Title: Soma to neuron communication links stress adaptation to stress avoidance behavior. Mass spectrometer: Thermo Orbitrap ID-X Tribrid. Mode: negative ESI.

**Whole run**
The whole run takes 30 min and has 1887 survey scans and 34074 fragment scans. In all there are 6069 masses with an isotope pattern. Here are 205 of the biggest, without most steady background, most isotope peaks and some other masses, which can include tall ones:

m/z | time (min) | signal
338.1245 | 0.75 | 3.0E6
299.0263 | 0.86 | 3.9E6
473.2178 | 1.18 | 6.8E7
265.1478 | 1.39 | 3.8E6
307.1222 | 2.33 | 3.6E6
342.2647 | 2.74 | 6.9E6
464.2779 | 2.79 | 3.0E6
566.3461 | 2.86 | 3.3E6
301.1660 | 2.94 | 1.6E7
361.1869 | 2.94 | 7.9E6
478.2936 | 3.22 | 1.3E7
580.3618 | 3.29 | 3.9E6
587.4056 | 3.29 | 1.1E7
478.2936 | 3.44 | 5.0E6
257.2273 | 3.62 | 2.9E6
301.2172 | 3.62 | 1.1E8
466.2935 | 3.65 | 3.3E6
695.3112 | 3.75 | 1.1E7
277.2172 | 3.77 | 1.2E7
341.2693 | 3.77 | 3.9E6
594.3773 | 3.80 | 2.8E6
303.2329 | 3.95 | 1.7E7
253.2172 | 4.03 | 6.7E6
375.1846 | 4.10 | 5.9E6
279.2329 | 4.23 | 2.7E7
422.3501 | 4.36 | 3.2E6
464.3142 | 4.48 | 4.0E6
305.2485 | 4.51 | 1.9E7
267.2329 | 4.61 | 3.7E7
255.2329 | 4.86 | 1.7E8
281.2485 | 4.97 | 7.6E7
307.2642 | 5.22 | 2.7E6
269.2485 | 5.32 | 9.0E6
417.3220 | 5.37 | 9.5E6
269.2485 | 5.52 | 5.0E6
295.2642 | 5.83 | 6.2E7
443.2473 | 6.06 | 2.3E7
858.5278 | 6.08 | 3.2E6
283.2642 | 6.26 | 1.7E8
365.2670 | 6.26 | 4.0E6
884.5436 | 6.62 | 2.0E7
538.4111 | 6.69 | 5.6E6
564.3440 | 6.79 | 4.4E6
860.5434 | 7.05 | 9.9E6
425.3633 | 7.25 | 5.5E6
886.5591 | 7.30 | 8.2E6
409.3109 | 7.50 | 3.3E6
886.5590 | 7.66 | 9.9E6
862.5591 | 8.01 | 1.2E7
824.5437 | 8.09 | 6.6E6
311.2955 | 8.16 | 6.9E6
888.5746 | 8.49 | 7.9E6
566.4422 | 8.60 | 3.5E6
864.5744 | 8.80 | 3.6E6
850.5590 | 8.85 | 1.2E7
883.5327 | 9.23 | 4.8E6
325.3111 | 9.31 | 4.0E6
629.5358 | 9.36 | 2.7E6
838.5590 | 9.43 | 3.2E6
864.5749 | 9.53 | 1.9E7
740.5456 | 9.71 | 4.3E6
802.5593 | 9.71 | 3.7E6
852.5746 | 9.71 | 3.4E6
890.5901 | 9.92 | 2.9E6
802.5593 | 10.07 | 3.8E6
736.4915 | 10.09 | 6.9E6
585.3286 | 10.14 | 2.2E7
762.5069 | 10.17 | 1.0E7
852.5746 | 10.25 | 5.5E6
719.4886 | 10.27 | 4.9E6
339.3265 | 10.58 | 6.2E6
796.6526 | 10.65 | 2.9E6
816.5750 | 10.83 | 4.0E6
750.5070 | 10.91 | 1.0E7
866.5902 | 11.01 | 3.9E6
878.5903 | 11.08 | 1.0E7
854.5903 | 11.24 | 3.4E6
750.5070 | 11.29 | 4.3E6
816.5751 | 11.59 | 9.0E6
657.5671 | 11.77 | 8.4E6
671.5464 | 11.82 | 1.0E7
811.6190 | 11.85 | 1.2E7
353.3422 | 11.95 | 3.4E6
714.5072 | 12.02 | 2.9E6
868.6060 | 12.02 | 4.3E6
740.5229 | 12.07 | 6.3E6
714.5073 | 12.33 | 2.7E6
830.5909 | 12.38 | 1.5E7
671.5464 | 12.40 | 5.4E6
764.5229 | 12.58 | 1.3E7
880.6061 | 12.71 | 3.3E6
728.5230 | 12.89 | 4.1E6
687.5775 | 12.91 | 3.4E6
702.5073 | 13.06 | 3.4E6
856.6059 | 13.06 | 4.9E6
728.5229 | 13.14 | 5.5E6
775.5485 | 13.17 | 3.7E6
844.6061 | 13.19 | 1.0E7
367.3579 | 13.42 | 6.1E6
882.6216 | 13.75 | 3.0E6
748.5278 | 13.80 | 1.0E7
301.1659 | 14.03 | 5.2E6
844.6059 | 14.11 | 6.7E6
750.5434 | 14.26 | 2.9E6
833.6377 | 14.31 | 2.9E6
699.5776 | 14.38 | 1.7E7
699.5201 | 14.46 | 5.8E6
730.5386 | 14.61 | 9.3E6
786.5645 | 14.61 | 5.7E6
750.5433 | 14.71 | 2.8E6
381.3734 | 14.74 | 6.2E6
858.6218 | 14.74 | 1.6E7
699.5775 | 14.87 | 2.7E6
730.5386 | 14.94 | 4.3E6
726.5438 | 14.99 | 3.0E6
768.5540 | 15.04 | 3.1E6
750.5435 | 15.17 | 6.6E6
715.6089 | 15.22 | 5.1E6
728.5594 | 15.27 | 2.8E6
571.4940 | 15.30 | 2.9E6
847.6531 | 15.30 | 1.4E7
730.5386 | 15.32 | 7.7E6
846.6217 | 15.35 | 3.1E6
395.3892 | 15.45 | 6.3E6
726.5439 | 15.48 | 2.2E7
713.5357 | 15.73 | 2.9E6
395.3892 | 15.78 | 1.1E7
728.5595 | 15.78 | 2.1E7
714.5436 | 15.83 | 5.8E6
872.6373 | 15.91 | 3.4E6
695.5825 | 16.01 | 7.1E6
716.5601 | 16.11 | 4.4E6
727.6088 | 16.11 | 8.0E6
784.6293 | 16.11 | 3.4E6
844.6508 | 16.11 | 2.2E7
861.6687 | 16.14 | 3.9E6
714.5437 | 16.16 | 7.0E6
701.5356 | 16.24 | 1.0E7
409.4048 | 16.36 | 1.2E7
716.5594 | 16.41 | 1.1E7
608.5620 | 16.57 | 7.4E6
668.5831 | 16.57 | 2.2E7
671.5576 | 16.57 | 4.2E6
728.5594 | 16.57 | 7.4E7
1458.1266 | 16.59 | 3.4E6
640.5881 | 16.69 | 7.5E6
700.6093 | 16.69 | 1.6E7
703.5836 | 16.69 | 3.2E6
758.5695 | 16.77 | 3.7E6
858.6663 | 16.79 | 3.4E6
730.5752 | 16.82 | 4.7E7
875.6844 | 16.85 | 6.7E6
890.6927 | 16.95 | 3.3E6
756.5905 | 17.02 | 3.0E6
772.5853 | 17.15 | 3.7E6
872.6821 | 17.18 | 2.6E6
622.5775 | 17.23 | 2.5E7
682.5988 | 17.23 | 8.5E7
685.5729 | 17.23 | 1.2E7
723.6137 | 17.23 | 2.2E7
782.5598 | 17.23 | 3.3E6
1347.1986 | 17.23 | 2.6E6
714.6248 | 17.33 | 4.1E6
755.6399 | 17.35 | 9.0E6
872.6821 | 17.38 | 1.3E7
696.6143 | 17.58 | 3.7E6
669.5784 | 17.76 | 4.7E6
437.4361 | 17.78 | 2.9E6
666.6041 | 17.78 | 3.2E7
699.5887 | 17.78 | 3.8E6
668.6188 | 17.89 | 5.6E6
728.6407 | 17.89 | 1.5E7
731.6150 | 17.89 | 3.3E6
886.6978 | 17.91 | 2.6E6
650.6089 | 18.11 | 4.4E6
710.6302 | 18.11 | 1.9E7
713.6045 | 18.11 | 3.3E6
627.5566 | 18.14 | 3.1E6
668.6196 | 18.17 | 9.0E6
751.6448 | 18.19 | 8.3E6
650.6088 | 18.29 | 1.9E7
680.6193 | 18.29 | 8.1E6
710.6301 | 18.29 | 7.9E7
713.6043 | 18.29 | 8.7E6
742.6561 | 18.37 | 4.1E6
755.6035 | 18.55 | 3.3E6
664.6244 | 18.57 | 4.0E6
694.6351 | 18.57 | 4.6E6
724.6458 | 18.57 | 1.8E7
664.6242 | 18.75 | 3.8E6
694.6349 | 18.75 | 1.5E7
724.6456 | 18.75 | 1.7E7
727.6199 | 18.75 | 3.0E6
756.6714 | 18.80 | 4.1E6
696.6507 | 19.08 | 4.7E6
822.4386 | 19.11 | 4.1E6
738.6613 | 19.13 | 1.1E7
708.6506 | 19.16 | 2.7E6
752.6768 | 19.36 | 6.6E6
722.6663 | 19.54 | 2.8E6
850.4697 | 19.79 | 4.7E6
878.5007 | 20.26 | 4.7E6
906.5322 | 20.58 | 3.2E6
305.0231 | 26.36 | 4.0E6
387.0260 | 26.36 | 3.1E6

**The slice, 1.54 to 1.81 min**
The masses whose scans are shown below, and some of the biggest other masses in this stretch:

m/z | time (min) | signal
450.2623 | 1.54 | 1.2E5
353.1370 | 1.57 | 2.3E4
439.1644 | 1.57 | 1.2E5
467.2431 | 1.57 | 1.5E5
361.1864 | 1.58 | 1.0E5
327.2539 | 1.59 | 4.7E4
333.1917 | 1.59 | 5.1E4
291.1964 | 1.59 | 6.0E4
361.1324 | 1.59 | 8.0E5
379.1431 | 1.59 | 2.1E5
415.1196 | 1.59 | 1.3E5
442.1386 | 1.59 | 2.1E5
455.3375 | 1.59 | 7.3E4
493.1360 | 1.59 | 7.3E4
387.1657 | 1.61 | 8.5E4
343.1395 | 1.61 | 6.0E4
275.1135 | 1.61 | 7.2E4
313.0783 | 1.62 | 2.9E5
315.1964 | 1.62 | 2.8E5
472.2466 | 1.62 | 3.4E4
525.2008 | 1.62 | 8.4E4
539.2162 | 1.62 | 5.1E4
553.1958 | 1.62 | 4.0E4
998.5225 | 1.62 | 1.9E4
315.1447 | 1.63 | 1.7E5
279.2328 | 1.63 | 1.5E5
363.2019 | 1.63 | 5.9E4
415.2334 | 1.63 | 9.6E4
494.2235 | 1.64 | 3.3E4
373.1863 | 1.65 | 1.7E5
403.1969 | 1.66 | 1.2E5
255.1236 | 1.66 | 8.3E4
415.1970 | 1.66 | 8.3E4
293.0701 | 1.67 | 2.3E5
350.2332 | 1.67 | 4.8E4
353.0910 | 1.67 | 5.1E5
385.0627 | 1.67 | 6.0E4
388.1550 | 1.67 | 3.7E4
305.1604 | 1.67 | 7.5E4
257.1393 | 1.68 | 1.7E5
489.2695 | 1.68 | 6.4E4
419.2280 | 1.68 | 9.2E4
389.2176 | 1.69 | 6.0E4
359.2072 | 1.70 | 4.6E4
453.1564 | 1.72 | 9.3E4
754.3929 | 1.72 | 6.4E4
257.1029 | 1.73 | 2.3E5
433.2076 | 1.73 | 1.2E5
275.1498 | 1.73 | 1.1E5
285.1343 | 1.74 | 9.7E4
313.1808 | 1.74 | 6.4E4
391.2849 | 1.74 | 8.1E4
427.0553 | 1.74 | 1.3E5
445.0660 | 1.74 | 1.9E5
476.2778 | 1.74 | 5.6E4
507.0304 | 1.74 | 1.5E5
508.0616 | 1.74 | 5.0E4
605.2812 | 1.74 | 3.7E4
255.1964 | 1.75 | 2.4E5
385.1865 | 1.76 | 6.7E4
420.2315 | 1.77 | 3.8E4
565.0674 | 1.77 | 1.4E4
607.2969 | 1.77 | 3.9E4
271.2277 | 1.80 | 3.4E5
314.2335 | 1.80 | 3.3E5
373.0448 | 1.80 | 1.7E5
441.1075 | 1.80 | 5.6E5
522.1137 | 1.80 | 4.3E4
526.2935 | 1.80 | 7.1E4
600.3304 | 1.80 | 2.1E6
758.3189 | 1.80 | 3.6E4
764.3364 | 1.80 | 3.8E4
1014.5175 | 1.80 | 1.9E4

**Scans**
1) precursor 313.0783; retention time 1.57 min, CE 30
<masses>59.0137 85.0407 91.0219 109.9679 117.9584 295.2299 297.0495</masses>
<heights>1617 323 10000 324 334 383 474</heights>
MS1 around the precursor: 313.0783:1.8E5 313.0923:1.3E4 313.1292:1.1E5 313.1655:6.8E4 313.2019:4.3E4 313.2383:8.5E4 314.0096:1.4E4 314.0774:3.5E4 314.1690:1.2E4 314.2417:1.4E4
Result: Candidate ion formulas, none certain: C11H21O6S2- 0.25. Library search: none. The spectrum may be mixed.

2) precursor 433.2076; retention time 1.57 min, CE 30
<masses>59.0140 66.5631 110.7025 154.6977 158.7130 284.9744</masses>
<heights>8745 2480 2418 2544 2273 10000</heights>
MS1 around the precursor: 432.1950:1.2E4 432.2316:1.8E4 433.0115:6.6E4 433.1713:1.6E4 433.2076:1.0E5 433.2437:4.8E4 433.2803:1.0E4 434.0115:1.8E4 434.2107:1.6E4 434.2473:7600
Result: Tentative composition C20H33O10-. A better scan would help confirm this. Some main peaks are unassigned, so the spectrum may be mixed. The spectrum may be mixed.

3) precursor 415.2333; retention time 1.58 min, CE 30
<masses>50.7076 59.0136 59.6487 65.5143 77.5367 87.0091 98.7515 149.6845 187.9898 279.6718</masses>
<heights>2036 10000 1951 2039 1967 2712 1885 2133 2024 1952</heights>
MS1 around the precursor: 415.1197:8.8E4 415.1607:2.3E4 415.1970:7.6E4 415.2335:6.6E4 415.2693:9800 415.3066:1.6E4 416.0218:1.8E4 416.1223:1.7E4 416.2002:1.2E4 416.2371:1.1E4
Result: Tentative composition C21H35O8-. Some main peaks are unassigned, so the spectrum may be mixed. The spectrum may be mixed.

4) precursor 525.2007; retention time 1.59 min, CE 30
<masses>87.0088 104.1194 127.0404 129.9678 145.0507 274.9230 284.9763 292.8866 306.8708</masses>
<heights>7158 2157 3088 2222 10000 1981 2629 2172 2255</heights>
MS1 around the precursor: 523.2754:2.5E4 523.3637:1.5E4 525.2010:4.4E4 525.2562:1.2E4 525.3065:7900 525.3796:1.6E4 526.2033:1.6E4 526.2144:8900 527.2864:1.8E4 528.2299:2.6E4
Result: Formula: undetermined. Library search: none.

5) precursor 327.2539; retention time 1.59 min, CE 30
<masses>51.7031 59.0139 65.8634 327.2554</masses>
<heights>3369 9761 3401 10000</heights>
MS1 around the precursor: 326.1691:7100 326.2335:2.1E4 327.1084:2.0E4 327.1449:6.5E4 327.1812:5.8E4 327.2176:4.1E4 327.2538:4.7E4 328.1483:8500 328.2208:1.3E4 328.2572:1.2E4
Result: The ion is C19H35O4-. A better scan would help confirm this. The spectrum may be mixed.
Fragment ions: 327.2554: C19H35O4- precursor; 59.0139: C2H3O2-

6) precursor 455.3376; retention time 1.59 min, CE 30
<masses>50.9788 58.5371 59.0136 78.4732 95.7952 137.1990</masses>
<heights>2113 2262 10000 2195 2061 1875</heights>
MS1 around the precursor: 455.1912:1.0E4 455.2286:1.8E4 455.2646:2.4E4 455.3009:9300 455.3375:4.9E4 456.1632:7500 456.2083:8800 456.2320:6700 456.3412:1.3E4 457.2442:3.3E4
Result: Tentative composition C26H47O6-. A better scan would help confirm this. Some main peaks are unassigned, so the spectrum may be mixed. The spectrum may be mixed.

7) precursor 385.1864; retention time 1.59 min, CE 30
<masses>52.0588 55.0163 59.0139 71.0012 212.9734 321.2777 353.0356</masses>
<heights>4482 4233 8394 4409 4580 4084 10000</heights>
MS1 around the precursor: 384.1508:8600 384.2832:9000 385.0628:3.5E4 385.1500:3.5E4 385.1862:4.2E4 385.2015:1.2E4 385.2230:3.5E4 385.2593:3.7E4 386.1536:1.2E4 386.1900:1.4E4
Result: Tentative composition C19H29O8-. A better scan would help confirm this. Some main peaks are unassigned, so the spectrum may be mixed. The spectrum may be mixed.

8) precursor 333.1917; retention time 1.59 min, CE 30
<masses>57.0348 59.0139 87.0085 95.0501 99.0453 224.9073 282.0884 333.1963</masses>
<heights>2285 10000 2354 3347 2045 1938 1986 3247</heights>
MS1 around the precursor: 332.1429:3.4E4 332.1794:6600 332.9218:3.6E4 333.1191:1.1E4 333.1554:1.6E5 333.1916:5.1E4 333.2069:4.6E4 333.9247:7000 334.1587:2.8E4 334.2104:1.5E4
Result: Tentative composition C16H29O7-. The spectrum may be mixed.
Fragment ions: 99.0453: C5H7O2-; 95.0501: C6H7O-; 87.0085: C3H3O3-; 59.0139: C2H3O2-; 57.0348: C3H5O-

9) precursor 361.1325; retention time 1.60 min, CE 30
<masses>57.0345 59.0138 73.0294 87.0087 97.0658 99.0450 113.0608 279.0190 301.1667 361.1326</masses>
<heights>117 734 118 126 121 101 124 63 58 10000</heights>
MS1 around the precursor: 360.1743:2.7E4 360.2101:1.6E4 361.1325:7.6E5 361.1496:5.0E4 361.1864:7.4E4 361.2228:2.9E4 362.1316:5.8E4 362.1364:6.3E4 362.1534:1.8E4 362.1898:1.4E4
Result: Candidate ion formulas, none certain: C16H25O7S- 0.52; C17H21N4O3S- 0.14; C18H22N2O4P- 0.11. The first would be C16H26O7S as [M-H]-. If C16H25O7S-: fragments: 113.0608 C6H9O2-, 99.0450 C5H7O2-, 97.0658 C6H9O-, 87.0087 C3H3O3-, 73.0294 C3H5O2-, 59.0138 C2H3O2-, 57.0345 C3H5O-. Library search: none.

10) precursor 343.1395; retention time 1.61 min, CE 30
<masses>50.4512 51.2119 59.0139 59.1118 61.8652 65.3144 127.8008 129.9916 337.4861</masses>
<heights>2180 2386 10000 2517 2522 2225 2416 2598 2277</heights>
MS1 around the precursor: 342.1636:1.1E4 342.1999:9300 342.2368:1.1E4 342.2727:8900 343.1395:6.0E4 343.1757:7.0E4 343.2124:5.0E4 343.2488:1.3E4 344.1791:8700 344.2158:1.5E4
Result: The ion is C16H23O8-. A better scan would help confirm this. Some main peaks are unassigned, so the spectrum may be mixed. The spectrum may be mixed.

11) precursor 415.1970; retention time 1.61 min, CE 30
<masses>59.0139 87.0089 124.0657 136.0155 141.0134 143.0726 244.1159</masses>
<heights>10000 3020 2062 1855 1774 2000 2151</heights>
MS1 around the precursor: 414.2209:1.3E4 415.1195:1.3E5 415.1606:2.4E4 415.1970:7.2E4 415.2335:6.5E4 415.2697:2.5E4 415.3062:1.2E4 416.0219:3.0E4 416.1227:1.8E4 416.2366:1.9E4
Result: Tentative composition C20H31O9-. A better scan would help confirm this. The spectrum may be mixed.
Fragment ions: 87.0089: C3H3O3-; 59.0139: C2H3O2-

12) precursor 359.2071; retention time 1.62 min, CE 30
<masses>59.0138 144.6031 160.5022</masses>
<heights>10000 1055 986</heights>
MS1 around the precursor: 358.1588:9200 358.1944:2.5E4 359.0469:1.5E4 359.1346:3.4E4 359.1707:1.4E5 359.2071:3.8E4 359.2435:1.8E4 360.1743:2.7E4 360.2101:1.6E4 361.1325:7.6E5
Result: The ion is C18H31O7-. A better scan would help confirm this. The spectrum may be mixed.
Fragment ions: 59.0138: C2H3O2-

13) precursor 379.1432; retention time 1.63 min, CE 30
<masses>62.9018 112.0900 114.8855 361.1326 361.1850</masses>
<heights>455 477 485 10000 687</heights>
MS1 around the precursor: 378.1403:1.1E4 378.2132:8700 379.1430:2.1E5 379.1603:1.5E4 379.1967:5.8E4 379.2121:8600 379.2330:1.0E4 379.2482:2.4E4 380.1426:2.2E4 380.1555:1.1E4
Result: Losses from the precursor: H2O to 361.1326. Formula: undetermined. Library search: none.

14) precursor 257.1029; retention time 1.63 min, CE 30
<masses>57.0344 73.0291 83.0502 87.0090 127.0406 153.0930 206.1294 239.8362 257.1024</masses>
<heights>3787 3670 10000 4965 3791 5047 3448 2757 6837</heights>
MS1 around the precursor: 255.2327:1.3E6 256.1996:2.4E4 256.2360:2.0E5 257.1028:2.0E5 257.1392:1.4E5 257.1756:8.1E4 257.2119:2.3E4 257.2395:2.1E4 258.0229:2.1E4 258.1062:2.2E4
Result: Tentative composition C12H17O6-. The spectrum may be mixed.
Fragment ions: 257.1024: C12H17O6- precursor; 153.0930: C9H13O2-; 127.0406: C6H7O3-; 87.0090: C3H3O3-; 83.0502: C5H7O-; 73.0291: C3H5O2-; 57.0344: C3H5O-
Ranked candidates for C12H18O6 [M-H]-: tensyuic acid B, C=C(C(=O)O)C(CCCCCC(=O)OC)C(=O)O, p=0.10; other, p=0.90

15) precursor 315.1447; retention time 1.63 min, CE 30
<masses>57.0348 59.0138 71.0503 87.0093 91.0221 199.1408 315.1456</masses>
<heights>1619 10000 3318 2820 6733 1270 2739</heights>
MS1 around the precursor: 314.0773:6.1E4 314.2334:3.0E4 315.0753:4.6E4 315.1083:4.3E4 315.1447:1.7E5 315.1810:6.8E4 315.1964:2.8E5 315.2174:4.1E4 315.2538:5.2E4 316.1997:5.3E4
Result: Tentative composition C15H23O7-. A better scan would help confirm this. The spectrum may be mixed.
Fragment ions: 315.1456: C15H23O7- precursor; 87.0093: C3H3O3-; 71.0503: C4H7O-; 59.0138: C2H3O2-; 57.0348: C3H5O-

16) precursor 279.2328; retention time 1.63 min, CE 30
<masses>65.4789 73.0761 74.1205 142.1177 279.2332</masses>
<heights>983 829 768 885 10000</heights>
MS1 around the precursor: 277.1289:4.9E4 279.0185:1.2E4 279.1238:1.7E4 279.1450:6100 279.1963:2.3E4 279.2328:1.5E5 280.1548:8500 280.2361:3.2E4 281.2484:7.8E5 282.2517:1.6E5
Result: Tentative composition C18H31O2-. Another ion of the same compound would help confirm this.

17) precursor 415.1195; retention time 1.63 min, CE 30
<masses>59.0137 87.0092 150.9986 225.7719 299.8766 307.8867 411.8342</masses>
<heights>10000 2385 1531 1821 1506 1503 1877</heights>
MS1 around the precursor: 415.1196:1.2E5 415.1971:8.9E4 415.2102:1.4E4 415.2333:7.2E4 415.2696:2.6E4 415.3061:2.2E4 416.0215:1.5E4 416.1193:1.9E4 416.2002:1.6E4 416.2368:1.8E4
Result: Formula: undetermined. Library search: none. The spectrum may be mixed.

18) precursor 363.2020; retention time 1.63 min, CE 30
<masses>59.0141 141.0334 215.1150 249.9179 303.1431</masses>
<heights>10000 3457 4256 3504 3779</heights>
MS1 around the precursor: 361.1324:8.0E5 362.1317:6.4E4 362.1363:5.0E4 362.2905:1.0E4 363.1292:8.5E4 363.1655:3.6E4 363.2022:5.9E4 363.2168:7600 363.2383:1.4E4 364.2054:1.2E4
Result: The ion is C17H31O8-. A better scan would help confirm this. The spectrum may be mixed.

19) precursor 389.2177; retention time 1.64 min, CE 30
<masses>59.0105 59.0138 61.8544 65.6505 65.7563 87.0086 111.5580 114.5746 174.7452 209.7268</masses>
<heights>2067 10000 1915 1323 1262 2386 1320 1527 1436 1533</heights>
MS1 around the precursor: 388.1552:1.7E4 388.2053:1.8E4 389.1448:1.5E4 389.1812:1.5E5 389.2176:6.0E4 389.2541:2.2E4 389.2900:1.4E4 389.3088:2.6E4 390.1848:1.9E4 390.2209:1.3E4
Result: The ion is C19H33O8-. The spectrum may be mixed.
Fragment ions: 87.0086: C3H3O3-; 59.0138: C2H3O2-

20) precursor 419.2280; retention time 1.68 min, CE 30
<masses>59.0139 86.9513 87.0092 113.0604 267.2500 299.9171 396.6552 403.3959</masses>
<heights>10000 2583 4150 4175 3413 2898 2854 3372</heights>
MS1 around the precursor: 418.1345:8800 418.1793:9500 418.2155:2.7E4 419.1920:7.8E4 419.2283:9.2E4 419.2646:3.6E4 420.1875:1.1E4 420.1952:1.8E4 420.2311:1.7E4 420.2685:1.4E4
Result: The ion is C20H35O9-. A better scan would help confirm this. The spectrum may be mixed.
Fragment ions: 113.0604: C6H9O2-; 87.0092: C3H3O3-; 59.0139: C2H3O2-

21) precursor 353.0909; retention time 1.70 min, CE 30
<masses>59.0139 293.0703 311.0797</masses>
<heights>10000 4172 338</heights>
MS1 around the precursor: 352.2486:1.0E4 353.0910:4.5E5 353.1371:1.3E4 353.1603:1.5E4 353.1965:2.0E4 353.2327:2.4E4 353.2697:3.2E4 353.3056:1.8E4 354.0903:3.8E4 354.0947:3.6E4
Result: Losses from the precursor: C2H4O2 to 293.0703. Candidate ion formulas, none certain: C13H21O9S- 0.60. The first would be C13H22O9S as [M-H]-. If C13H21O9S-: assigned product ions: 293.0703 C11H17O7S-, 59.0139 C2H3O2-. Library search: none.

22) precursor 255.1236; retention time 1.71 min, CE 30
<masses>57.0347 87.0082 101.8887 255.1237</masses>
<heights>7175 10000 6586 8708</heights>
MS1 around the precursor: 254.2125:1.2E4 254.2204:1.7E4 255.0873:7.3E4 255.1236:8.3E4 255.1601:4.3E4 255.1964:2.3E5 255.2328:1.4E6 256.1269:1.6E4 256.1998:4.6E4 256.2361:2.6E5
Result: Tentative composition C13H19O5-. The spectrum may be mixed.
Fragment ions: 255.1237: C13H19O5- precursor; 87.0082: C3H3O3-; 57.0347: C3H5O-

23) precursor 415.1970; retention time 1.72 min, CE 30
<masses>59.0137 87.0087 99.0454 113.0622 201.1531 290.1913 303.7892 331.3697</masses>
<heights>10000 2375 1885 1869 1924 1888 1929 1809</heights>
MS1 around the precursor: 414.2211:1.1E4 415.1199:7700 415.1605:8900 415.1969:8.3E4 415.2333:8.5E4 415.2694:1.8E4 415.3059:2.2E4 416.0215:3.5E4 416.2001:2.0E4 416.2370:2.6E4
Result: Tentative composition C20H31O9-. The spectrum may be mixed.
Fragment ions: 99.0454: C5H7O2-; 87.0087: C3H3O3-; 59.0137: C2H3O2-

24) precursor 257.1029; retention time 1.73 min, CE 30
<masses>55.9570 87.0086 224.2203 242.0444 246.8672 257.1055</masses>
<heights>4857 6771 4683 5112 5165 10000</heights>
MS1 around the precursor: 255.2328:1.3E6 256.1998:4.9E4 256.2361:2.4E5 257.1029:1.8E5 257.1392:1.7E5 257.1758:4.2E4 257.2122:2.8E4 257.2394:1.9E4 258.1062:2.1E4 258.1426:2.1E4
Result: Tentative composition C12H17O6-. The spectrum may be mixed.

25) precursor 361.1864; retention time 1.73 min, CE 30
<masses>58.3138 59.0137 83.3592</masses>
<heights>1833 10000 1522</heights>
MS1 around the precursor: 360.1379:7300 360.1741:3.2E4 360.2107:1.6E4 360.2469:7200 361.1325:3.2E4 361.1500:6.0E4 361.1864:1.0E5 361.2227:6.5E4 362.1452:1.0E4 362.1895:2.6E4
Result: The ion is C17H29O8-. A better scan would help confirm this. The spectrum may be mixed.
Fragment ions: 59.0137: C2H3O2-

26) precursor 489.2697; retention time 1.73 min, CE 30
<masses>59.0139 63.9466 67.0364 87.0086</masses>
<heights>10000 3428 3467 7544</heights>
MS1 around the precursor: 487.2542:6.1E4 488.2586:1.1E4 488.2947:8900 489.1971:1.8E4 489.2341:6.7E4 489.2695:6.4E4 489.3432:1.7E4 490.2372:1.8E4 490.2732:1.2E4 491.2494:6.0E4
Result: Tentative composition C24H41O10-. Another ion of the same compound would help confirm this. The spectrum may be mixed.
Fragment ions: 87.0086: C3H3O3-; 59.0139: C2H3O2-

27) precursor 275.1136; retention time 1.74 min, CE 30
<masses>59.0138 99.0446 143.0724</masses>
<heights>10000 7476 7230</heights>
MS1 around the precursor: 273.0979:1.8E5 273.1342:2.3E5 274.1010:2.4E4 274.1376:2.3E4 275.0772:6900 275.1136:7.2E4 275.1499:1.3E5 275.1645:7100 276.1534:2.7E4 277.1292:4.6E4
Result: The ion is C12H19O7-. A better scan would help confirm this. The spectrum may be mixed.
Fragment ions: 99.0446: C5H7O2-; 59.0138: C2H3O2-

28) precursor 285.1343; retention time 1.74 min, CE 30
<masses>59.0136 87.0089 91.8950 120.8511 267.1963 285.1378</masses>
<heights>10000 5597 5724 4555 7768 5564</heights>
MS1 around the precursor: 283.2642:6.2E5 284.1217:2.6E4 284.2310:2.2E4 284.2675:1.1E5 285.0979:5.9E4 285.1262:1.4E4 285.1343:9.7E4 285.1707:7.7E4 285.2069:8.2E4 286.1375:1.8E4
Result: The ion is C14H21O6-. A better scan would help confirm this. The spectrum may be mixed.

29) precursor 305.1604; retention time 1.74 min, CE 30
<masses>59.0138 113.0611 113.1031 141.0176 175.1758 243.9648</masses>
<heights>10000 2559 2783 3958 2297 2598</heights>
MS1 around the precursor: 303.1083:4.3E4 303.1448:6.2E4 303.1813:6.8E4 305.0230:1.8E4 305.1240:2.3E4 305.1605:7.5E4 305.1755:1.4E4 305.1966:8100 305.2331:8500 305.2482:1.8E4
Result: Tentative composition C14H25O7-. A better scan would help confirm this. The spectrum may be mixed.
Fragment ions: 113.0611: C6H9O2-; 59.0138: C2H3O2-

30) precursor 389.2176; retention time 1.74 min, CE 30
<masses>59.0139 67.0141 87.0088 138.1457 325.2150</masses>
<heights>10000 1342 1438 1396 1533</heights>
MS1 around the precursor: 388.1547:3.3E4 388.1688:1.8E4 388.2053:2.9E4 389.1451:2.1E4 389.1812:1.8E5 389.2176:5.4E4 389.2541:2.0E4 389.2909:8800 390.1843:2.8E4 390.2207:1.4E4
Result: Tentative composition C19H33O8-. The spectrum may be mixed.
Fragment ions: 87.0088: C3H3O3-; 59.0139: C2H3O2-

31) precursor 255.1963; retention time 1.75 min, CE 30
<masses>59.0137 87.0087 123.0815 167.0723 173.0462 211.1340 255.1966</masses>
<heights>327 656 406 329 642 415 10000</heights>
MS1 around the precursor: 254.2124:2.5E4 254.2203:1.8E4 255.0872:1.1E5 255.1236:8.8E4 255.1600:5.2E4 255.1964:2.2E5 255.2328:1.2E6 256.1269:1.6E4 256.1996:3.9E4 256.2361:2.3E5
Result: Tentative composition C15H27O3-. The spectrum may be mixed.
Fragment ions: 255.1966: C15H27O3- precursor; 211.1340: C12H19O3- (loss of C3H8); 123.0815: C8H11O-; 87.0087: C3H3O3-; 59.0137: C2H3O2-

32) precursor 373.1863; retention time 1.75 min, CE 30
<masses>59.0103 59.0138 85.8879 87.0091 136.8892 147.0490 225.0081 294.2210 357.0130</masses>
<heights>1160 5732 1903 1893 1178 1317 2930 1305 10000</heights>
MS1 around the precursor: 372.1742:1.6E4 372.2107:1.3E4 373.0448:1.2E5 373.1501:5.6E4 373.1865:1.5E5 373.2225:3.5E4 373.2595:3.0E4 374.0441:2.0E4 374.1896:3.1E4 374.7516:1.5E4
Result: Tentative composition C18H29O8-. A better scan would help confirm this. Some main peaks are unassigned, so the spectrum may be mixed. The spectrum may be mixed.

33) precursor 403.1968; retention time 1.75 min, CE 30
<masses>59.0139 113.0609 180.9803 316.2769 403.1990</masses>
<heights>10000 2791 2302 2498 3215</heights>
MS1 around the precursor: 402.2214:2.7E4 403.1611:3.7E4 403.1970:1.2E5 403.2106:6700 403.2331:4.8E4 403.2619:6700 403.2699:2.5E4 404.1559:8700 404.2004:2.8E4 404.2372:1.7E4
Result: Tentative composition C19H31O9-. The spectrum may be mixed.
Fragment ions: 403.1990: C19H31O9- precursor; 113.0609: C6H9O2-; 59.0139: C2H3O2-

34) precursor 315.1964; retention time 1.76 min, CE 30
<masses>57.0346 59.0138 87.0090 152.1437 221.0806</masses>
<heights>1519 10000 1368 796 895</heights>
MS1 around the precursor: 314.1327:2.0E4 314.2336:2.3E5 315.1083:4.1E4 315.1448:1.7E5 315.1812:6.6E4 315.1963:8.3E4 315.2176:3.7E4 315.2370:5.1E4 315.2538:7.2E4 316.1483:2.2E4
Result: Ion C20H27O3-, likely [M-H]- of C20H28O3; structure open. The spectrum may be mixed.
Fragment ions: 87.0090: C3H3O3-; 59.0138: C2H3O2-; 57.0346: C3H5O-

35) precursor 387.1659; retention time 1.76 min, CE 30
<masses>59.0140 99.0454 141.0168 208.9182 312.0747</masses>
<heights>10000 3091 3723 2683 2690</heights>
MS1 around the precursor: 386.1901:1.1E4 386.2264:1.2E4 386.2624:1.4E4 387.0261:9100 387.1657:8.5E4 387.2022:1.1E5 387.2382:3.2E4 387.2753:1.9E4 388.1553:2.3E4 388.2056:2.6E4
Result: The ion is C18H27O9-. A better scan would help confirm this. The spectrum may be mixed.
Fragment ions: 99.0454: C5H7O2-; 59.0140: C2H3O2-

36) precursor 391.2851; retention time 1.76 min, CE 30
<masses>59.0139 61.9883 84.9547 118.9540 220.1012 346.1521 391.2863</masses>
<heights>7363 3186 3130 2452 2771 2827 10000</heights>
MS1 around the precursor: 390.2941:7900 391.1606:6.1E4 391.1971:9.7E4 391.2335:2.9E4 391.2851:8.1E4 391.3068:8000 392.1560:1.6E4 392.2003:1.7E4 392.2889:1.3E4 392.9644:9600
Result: The ion is C24H39O4-. A better scan would help confirm this. The spectrum may be mixed.

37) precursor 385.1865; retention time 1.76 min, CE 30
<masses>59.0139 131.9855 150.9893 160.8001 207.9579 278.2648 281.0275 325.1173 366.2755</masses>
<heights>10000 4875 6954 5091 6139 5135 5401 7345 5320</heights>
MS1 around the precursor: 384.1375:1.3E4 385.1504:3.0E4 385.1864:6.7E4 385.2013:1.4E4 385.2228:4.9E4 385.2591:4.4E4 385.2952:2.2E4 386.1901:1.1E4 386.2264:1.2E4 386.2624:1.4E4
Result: The ion is C19H29O8-. A better scan would help confirm this. Some main peaks are unassigned, so the spectrum may be mixed. The spectrum may be mixed.

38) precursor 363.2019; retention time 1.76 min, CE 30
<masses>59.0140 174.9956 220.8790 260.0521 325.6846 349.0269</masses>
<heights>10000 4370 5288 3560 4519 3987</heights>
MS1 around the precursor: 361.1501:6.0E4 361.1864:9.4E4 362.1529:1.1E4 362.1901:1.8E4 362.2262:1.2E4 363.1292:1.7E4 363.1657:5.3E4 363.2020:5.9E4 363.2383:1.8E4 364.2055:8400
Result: The ion is C17H31O8-. A better scan would help confirm this. Some main peaks are unassigned, so the spectrum may be mixed. The spectrum may be mixed.

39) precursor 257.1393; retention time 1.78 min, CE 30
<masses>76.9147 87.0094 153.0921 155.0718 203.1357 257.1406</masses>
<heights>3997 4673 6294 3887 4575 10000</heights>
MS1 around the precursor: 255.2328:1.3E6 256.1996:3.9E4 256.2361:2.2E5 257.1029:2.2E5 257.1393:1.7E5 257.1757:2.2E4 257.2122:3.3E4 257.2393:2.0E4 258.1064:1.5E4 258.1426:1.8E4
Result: Tentative composition C13H21O5-. The spectrum may be mixed.
Fragment ions: 257.1406: C13H21O5- precursor; 155.0718: C8H11O3-; 153.0921: C9H13O2-; 87.0094: C3H3O3-

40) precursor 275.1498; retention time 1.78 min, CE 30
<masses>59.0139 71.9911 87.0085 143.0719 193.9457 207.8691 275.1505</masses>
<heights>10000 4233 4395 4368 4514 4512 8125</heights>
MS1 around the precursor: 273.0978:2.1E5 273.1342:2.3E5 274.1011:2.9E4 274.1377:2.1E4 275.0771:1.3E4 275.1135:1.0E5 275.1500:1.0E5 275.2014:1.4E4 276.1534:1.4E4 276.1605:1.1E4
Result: Tentative composition C13H23O6-. The spectrum may be mixed.
Fragment ions: 275.1505: C13H23O6- precursor; 143.0719: C7H11O3-; 87.0085: C3H3O3-; 59.0139: C2H3O2-

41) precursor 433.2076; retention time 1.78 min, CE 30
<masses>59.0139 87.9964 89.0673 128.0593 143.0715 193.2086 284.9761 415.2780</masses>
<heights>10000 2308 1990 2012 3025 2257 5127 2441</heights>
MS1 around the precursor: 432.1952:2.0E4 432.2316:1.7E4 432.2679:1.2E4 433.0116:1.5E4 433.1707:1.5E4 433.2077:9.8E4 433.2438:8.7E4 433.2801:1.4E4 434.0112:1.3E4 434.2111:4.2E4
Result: Tentative composition C20H33O10-. A better scan would help confirm this. The spectrum may be mixed.
Fragment ions: 143.0715: C7H11O3-; 59.0139: C2H3O2-

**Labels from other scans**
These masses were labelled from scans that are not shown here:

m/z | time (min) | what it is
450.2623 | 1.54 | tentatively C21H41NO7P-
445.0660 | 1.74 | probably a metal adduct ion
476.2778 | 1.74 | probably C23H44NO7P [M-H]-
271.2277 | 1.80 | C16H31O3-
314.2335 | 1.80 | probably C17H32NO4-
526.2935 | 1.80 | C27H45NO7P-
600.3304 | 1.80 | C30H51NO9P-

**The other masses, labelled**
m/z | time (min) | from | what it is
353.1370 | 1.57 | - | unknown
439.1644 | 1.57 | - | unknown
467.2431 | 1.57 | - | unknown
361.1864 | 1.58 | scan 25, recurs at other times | probably C17H29O8- (the spectrum may be mixed) (perhaps background, or a peak's tail)
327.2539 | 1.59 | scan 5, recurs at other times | probably C19H35O4- (the spectrum may be mixed) (perhaps background, or a peak's tail)
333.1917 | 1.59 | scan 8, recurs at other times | tentatively C16H29O7- (the spectrum may be mixed) (perhaps background, or a peak's tail)
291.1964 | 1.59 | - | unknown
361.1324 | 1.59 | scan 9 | unknown
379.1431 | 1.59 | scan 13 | unknown
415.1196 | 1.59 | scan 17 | unknown
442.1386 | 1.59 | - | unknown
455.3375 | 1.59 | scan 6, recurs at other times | tentatively C26H47O6- (the spectrum may be mixed) (perhaps background, or a peak's tail)
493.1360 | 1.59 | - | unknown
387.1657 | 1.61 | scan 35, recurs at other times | probably C18H27O9- (the spectrum may be mixed) (perhaps background, or a peak's tail)
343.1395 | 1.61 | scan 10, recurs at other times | probably C16H23O8- (the spectrum may be mixed) (perhaps background, or a peak's tail)
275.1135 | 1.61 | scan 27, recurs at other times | probably C12H19O7- (the spectrum may be mixed) (perhaps background, or a peak's tail)
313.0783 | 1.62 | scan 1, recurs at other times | unknown (perhaps background, or a peak's tail)
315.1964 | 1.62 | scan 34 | probably C20H28O3 [M-H]- (the spectrum may be mixed)
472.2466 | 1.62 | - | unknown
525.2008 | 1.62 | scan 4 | unknown
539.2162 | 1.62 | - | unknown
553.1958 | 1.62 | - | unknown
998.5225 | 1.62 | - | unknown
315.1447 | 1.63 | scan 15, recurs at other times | tentatively C15H23O7- (the spectrum may be mixed) (perhaps background, or a peak's tail)
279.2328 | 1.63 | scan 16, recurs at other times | tentatively C18H31O2- (perhaps background, or a peak's tail)
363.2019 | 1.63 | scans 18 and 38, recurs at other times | probably C17H31O8- (the spectrum may be mixed) (perhaps background, or a peak's tail)
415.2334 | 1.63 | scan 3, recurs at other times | tentatively C21H35O8- (the spectrum may be mixed) (perhaps background, or a peak's tail)
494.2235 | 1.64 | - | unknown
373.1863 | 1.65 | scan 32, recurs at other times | tentatively C18H29O8- (the spectrum may be mixed) (perhaps background, or a peak's tail)
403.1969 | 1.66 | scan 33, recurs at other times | tentatively C19H31O9- (the spectrum may be mixed) (perhaps background, or a peak's tail)
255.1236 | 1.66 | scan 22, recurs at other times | tentatively C13H19O5- (the spectrum may be mixed) (perhaps background, or a peak's tail)
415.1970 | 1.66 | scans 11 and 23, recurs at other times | tentatively C20H31O9- (the spectrum may be mixed) (perhaps background, or a peak's tail)
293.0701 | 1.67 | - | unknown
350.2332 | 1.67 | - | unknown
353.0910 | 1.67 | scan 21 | unknown
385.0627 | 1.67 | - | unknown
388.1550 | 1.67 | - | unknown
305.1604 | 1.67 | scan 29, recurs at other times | tentatively C14H25O7- (the spectrum may be mixed) (perhaps background, or a peak's tail)
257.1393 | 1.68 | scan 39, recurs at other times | tentatively C13H21O5- (the spectrum may be mixed) (perhaps background, or a peak's tail)
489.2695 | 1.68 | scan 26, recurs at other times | tentatively C24H41O10- (the spectrum may be mixed) (perhaps background, or a peak's tail)
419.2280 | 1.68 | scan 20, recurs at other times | probably C20H35O9- (the spectrum may be mixed) (perhaps background, or a peak's tail)
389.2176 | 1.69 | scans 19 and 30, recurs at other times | C19H33O8- (the spectrum may be mixed) (perhaps background, or a peak's tail)
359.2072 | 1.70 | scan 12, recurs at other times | probably C18H31O7- (the spectrum may be mixed) (perhaps background, or a peak's tail)
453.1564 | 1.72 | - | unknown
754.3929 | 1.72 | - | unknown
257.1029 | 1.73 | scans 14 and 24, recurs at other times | tentatively C12H17O6- (the spectrum may be mixed) (perhaps background, or a peak's tail)
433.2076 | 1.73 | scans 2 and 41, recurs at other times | tentatively C20H33O10- (the spectrum may be mixed) (perhaps background, or a peak's tail)
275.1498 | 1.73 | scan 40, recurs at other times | tentatively C13H23O6- (the spectrum may be mixed) (perhaps background, or a peak's tail)
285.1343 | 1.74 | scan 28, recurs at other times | probably C14H21O6- (the spectrum may be mixed) (perhaps background, or a peak's tail)
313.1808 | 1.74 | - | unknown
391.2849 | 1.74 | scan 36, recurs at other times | probably C24H39O4- (the spectrum may be mixed) (perhaps background, or a peak's tail)
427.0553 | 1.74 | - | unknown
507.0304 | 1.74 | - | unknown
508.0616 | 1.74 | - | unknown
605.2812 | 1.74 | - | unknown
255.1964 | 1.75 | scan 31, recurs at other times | tentatively C15H27O3- (the spectrum may be mixed) (perhaps background, or a peak's tail)
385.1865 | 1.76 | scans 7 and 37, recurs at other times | tentatively C19H29O8- (the spectrum may be mixed) (perhaps background, or a peak's tail)
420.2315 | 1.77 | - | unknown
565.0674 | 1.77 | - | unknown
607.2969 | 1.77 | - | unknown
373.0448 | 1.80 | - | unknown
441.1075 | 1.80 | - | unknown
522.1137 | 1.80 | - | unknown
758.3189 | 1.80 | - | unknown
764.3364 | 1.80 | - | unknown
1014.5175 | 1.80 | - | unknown